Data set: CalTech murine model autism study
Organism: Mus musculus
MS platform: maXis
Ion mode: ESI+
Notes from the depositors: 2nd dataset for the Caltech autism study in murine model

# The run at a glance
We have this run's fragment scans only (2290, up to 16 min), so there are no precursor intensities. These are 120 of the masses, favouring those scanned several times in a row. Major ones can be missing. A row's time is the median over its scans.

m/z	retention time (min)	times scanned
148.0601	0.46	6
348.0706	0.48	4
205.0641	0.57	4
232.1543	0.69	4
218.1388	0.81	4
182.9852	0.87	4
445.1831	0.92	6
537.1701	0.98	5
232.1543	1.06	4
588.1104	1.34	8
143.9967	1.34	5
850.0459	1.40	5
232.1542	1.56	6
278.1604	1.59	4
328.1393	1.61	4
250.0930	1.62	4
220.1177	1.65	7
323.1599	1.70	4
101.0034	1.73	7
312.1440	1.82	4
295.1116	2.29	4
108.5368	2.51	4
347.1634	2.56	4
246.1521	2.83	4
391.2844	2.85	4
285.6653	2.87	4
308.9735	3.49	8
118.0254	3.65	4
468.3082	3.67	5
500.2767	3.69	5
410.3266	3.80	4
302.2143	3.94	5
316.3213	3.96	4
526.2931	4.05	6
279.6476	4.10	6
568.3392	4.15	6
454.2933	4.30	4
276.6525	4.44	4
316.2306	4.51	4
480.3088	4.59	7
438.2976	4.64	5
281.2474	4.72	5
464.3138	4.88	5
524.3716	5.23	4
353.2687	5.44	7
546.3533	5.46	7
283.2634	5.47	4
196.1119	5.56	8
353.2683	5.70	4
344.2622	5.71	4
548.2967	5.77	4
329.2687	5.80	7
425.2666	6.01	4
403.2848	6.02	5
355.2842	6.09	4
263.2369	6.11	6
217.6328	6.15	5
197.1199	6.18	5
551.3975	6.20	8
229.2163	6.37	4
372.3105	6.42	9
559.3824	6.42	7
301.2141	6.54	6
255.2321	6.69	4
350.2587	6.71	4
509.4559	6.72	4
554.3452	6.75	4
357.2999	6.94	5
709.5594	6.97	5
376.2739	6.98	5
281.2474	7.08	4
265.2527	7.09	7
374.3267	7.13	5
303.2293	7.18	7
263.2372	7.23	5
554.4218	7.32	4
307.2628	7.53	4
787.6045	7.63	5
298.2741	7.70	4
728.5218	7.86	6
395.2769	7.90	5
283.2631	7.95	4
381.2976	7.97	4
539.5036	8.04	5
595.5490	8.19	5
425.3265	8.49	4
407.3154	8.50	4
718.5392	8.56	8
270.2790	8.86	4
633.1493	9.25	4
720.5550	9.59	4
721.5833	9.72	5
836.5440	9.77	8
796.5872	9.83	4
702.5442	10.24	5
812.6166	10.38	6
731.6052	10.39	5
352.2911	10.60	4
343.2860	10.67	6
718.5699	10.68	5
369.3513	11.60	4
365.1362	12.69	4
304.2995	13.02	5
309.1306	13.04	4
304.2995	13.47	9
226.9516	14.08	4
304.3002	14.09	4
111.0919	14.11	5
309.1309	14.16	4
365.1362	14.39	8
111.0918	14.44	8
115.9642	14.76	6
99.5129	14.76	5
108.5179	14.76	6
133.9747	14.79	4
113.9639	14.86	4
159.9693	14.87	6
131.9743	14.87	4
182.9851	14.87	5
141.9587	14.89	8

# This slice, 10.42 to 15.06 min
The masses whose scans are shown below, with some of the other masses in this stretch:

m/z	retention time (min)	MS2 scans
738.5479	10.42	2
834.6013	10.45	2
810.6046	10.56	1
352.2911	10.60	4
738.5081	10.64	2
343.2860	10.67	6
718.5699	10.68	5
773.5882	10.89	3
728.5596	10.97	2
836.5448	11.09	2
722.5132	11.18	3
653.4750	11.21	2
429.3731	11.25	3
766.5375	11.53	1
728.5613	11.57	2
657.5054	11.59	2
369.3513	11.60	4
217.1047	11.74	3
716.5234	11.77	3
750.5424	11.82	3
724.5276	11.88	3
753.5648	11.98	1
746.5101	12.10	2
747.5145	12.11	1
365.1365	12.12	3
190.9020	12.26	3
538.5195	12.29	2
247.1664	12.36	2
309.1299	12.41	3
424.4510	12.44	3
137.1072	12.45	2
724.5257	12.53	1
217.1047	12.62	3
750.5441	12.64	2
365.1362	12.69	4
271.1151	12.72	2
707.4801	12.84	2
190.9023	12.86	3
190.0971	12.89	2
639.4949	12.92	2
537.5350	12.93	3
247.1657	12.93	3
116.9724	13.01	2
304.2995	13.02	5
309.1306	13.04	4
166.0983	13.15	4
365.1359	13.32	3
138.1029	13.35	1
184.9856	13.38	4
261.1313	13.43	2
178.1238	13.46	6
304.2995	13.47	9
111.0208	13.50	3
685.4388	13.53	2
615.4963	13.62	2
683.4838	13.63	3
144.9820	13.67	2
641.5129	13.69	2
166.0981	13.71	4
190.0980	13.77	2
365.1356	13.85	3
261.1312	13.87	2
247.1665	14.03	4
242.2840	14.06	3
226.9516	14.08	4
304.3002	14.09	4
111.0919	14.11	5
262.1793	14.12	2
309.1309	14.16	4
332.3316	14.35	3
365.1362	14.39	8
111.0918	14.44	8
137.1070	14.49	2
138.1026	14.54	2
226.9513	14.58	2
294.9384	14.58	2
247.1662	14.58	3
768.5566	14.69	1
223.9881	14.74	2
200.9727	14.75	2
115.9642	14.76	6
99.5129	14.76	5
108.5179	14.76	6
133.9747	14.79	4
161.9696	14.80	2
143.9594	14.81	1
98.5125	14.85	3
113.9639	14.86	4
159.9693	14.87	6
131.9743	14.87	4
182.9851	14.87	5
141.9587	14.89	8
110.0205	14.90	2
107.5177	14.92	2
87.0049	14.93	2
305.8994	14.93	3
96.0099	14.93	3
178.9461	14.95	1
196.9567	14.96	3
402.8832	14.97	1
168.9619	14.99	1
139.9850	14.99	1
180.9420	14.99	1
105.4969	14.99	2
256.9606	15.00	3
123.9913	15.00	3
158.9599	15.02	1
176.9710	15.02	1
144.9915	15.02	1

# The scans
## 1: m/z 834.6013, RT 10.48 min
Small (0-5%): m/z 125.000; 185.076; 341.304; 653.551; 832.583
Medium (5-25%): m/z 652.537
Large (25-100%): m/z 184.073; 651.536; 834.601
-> Ion formula probably C46H86NNaO8P+. This ion alone may not settle the call. Estimated probability 0.82.

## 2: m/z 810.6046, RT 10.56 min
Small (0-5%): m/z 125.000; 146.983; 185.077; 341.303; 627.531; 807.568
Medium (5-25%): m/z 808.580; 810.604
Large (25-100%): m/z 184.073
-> Likely formula C46H84NO8P ([M+H]+, ion C46H85NO8P+). Estimated probability 0.83. Class: Glycerophospholipids. A better scan would help confirm this.
Peak formulas, by exact mass:
184.073 = C5H15NO4P+
810.604 = C46H85NO8P+ precursor

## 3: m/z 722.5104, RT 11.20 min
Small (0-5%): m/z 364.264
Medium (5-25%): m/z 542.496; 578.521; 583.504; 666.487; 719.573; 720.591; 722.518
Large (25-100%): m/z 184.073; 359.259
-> Ion formula probably C41H73NO7P+. Estimated probability 0.89. Class: Glycerophospholipids.
Peak formulas, by exact mass:
359.259 = C23H35O3+
364.264 = C25H34NO+
542.496 = C36H64NO2+ loss of C5H9O5P
666.487 = C38H69NO6P+ loss of C3H4O
722.518 = C41H73NO7P+ precursor

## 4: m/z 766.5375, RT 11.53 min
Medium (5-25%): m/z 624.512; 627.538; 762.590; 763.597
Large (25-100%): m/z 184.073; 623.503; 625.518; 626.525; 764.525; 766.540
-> Composition C43H77NO8P+; not identified further.

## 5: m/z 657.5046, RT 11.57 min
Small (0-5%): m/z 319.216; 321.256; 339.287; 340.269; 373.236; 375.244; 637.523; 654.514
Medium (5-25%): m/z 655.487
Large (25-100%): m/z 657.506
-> Ion formula probably C39H70NaO6+. A better scan would help confirm this.

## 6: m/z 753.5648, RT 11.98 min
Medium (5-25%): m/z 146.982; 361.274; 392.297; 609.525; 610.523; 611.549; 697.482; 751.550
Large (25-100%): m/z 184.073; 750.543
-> Ion formula probably C43H79NO7P+. What was isolated is the M+1 isotope of that ion. Estimated probability 0.73.

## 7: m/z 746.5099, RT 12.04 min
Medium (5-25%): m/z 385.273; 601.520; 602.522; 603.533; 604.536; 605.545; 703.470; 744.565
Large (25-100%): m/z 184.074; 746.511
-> Ion formula probably C41H74NNaO7P+. Estimated probability 0.59.
Peak formulas, by exact mass:
603.533 = C37H72NaO4+ loss of C4H2NO3P
703.470 = C39H69NaO7P+ loss of C2H5N
746.511 = C41H74NNaO7P+ precursor

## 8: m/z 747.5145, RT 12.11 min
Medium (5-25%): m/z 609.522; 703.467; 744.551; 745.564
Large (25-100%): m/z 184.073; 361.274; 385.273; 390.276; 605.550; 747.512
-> Tentatively the lipid PE O-38:8 (C43H72NO7P, [M+H]+). What was isolated is the M+1 isotope of that ion. Estimated probability 0.52.

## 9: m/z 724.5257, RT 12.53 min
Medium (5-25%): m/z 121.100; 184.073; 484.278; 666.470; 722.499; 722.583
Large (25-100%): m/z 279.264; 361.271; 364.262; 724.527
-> Ion formula probably C41H75NO7P+.

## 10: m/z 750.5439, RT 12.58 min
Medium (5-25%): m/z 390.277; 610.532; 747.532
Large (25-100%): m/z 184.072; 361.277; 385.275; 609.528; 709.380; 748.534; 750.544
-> Composition C43H77NO7P+; not identified further.

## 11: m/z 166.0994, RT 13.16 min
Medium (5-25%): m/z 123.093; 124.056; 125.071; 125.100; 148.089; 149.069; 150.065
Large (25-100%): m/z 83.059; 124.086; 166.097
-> Precursor loses H2O to 148.089, HNCO to 123.093. Formula: undetermined. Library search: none.

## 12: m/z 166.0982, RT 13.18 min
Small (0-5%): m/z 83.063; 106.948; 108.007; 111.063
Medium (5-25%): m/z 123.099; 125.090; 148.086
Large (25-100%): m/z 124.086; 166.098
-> Ion formula probably C8H12N3O+. A better scan would help confirm this. Estimated probability 0.73.
Peak formulas, by exact mass:
124.086 = C6H10N3+ loss of C2H2O
148.086 = C8H10N3+ loss of H2O
166.098 = C8H12N3O+ precursor

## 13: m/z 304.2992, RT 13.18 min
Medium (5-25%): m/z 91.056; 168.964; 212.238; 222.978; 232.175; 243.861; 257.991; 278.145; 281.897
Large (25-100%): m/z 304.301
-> Ion formula probably C21H38N+.

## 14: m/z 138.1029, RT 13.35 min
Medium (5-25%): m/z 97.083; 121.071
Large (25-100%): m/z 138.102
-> Ion formula probably C7H12N3+. A better scan would help confirm this.

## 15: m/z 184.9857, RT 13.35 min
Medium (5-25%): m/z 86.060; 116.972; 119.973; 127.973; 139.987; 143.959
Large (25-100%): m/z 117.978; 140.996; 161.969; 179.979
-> Reads as inorganic or metal-containing ion. Estimated probability 0.80.

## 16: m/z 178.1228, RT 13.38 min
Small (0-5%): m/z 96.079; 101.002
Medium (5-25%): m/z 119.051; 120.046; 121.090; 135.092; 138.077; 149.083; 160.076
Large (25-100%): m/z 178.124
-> Composition C11H16NO+; not identified further. A better scan would help confirm this.

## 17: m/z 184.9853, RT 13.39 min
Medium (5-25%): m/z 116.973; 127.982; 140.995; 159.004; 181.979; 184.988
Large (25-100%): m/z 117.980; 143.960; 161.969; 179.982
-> Reads as inorganic or metal-containing ion. Estimated probability 0.80.

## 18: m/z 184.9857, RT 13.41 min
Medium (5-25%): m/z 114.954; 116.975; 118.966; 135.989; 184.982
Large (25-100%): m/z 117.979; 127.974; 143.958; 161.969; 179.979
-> Reads as inorganic or metal-containing ion. Estimated probability 0.80.

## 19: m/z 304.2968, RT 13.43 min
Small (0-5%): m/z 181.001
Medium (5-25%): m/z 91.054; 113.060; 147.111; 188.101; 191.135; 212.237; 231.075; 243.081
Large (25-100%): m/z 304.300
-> Low-mass fragments fit 91.054 C7H7+. Formula: undetermined. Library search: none.

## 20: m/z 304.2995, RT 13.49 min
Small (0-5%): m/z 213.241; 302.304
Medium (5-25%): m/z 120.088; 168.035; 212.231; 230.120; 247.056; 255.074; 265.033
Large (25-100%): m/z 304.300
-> Composition C21H38N+; not identified further. A better scan would help confirm this.

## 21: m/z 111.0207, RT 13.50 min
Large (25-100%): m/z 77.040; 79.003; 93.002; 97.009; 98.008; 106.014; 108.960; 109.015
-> Composition C2H8O3P+; not identified further. A better scan would help confirm this.

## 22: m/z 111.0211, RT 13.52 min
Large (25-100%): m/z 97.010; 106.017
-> Composition C2H8O3P+; not identified further. A better scan would help confirm this.

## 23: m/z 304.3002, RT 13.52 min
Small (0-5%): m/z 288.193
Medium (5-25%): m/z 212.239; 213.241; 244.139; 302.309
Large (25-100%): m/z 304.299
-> Composition C21H38N+; not identified further.

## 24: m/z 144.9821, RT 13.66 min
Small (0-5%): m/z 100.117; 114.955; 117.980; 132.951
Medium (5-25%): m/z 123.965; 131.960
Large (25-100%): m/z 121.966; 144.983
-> Reads as inorganic or metal-containing ion. Estimated probability 0.80.

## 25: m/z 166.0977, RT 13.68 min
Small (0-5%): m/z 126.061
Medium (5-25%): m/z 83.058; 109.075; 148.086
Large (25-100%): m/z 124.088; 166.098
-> Likely formula C8H11N3O ([M+H]+, ion C8H12N3O+).

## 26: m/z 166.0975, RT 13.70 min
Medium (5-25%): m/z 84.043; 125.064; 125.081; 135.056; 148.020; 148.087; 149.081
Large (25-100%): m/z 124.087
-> Precursor loses C2H2O to 124.087. Formula candidates: C8H12N3O+ 0.81. The first would be C8H11N3O as [M+H]+. Assuming C8H12N3O+: fragment formulas: 148.087 C8H10N3+, 135.056 C7H7N2O+, 124.087 C6H10N3+. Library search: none.

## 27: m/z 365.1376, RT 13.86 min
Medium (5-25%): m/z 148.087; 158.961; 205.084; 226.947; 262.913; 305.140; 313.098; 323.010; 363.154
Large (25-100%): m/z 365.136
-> Low-mass fragments fit 148.087 C8H10N3+. Formula: undetermined. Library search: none.

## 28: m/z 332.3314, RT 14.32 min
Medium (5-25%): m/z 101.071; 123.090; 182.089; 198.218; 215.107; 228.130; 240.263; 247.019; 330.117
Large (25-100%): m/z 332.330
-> Ion formula probably C23H42N+.

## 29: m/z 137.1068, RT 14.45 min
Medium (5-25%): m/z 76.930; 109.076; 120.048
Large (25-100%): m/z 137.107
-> Ion formula probably C8H13N2+. A better scan would help confirm this.

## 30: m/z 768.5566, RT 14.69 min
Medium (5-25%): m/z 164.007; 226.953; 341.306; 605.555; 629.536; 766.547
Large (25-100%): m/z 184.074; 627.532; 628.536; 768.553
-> Composition C43H79NO8P+; not identified further. A better scan would help confirm this.

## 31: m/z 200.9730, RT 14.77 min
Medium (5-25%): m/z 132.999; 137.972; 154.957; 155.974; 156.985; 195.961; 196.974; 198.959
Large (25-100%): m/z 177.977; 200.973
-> Reads as inorganic or metal-containing ion. Estimated probability 0.65.

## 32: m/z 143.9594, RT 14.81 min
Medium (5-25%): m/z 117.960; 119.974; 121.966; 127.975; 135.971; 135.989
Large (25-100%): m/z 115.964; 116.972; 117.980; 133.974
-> Reads as inorganic or metal-containing ion. Estimated probability 0.80.

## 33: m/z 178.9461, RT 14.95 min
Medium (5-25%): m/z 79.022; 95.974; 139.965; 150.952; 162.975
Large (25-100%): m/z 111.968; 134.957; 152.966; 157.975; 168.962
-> Reads as inorganic or metal-containing ion. Estimated probability 0.80.

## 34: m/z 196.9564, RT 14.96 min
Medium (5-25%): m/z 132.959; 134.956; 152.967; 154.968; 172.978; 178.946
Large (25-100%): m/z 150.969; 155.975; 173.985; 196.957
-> Reads as inorganic or metal-containing ion. Estimated probability 0.80.

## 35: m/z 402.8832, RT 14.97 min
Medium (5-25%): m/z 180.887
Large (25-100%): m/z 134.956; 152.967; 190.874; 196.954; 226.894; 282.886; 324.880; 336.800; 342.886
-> Reads as inorganic or metal-containing ion. Estimated probability 0.65.

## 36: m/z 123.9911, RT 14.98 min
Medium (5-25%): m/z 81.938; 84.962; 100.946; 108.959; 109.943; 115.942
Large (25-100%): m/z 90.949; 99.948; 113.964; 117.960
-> Reads as inorganic or metal-containing ion. Estimated probability 0.80.

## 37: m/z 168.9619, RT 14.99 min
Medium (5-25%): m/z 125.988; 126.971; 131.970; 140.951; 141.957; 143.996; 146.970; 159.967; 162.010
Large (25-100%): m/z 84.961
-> Reads as inorganic or metal-containing ion. Estimated probability 0.65.

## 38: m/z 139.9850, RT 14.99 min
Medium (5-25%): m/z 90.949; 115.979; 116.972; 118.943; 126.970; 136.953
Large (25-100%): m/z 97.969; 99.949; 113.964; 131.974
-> Reads as inorganic or metal-containing ion. Estimated probability 0.65.

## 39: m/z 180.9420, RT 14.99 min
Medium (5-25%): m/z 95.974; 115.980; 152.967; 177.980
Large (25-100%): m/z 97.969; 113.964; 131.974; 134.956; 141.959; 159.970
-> Reads as inorganic or metal-containing ion. Estimated probability 0.65.

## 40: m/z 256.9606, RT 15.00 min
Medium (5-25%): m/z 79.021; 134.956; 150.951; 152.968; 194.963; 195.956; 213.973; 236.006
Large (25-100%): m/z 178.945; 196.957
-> Reads as inorganic or metal-containing ion. Estimated probability 0.80.

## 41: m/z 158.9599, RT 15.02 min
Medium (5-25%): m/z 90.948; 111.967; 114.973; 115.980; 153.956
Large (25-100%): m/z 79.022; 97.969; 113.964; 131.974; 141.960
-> Reads as inorganic or metal-containing ion. Estimated probability 0.80.

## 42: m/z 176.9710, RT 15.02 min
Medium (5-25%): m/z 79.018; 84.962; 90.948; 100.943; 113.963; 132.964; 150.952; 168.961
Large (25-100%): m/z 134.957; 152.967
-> Reads as inorganic or metal-containing ion. Estimated probability 0.65.

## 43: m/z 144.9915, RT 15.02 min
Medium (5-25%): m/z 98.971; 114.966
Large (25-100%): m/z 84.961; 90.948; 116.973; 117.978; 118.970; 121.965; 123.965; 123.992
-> Reads as inorganic or metal-containing ion. Estimated probability 0.65.

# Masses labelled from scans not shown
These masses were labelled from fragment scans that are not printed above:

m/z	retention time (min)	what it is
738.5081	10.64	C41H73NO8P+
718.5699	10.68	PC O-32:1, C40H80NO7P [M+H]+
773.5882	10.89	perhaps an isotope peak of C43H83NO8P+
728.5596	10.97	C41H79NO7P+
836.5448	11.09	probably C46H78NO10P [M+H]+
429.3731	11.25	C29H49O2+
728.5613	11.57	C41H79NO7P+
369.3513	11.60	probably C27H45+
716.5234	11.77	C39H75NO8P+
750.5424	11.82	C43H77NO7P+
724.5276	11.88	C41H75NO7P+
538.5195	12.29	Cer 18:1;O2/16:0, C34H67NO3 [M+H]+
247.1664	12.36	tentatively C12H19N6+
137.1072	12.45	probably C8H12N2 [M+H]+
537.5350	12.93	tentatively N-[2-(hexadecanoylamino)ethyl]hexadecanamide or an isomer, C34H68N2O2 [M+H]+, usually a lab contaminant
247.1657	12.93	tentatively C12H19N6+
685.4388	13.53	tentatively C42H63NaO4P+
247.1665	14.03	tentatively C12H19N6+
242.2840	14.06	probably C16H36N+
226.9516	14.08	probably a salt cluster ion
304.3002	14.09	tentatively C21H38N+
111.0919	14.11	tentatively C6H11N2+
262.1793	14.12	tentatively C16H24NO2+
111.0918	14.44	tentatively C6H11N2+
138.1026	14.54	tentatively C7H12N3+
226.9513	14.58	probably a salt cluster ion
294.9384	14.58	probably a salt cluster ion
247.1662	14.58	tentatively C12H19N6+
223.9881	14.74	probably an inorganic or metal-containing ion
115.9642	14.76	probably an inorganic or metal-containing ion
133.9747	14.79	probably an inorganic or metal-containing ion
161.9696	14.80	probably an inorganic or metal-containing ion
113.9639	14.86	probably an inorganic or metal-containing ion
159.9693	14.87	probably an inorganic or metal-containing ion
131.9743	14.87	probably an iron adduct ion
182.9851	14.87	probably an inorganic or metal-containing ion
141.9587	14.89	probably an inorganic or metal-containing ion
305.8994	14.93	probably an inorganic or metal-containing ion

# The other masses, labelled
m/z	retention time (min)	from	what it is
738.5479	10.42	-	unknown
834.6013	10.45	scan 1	tentatively C46H86NNaO8P+
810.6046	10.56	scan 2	probably C46H84NO8P [M+H]+
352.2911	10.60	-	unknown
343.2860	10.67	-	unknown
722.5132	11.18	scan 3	tentatively C41H73NO7P+
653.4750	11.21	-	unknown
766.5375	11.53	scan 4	probably C43H77NO8P+
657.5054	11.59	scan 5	tentatively C39H70NaO6+
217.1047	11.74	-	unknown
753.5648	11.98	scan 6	perhaps an isotope peak of C43H79NO7P+
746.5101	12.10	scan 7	tentatively C41H74NNaO7P+
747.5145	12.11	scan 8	perhaps an isotope peak of C43H73NO7P+
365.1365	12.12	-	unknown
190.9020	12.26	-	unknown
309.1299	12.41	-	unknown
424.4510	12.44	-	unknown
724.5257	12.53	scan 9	tentatively C41H75NO7P+
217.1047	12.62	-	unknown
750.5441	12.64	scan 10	probably C43H77NO7P+
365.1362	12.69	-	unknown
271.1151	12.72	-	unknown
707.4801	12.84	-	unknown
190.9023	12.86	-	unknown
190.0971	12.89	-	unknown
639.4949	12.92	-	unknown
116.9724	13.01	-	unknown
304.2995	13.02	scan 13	tentatively C21H38N+
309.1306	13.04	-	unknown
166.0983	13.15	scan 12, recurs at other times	tentatively C8H12N3O+ (perhaps background, or a peak's tail)
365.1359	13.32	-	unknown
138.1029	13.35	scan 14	tentatively C7H12N3+
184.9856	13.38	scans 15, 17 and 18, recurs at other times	probably an inorganic or metal-containing ion (perhaps background, or a peak's tail)
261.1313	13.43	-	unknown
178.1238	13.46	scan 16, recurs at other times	probably C11H16NO+ (perhaps background, or a peak's tail)
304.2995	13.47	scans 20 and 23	probably C21H38N+
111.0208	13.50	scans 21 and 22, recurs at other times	probably C2H8O3P+ (perhaps background, or a peak's tail)
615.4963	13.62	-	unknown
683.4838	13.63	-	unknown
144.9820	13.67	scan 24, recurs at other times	probably an inorganic or metal-containing ion (perhaps background, or a peak's tail)
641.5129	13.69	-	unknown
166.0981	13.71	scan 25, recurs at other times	probably C8H11N3O [M+H]+ (perhaps background, or a peak's tail)
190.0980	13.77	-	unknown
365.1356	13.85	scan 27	unknown
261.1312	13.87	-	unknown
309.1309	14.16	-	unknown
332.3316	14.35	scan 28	tentatively C23H42N+
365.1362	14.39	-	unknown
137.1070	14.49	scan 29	tentatively C8H13N2+
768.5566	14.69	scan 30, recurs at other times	probably C43H79NO8P+ (perhaps background, or a peak's tail)
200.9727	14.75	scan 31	probably an inorganic or metal-containing ion
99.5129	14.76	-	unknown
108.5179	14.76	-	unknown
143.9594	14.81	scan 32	probably an inorganic or metal-containing ion
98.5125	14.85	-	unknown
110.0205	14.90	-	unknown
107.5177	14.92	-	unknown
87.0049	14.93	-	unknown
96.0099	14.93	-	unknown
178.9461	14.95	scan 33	probably an inorganic or metal-containing ion
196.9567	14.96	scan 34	probably an inorganic or metal-containing ion
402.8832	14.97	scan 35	probably an inorganic or metal-containing ion
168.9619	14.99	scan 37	probably an inorganic or metal-containing ion
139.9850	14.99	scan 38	probably an inorganic or metal-containing ion
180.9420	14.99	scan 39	probably an inorganic or metal-containing ion
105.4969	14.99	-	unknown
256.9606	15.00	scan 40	probably an inorganic or metal-containing ion
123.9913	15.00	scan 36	probably an inorganic or metal-containing ion
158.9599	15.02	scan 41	probably an inorganic or metal-containing ion
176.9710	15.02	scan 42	probably an inorganic or metal-containing ion
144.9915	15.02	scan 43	probably an inorganic or metal-containing ion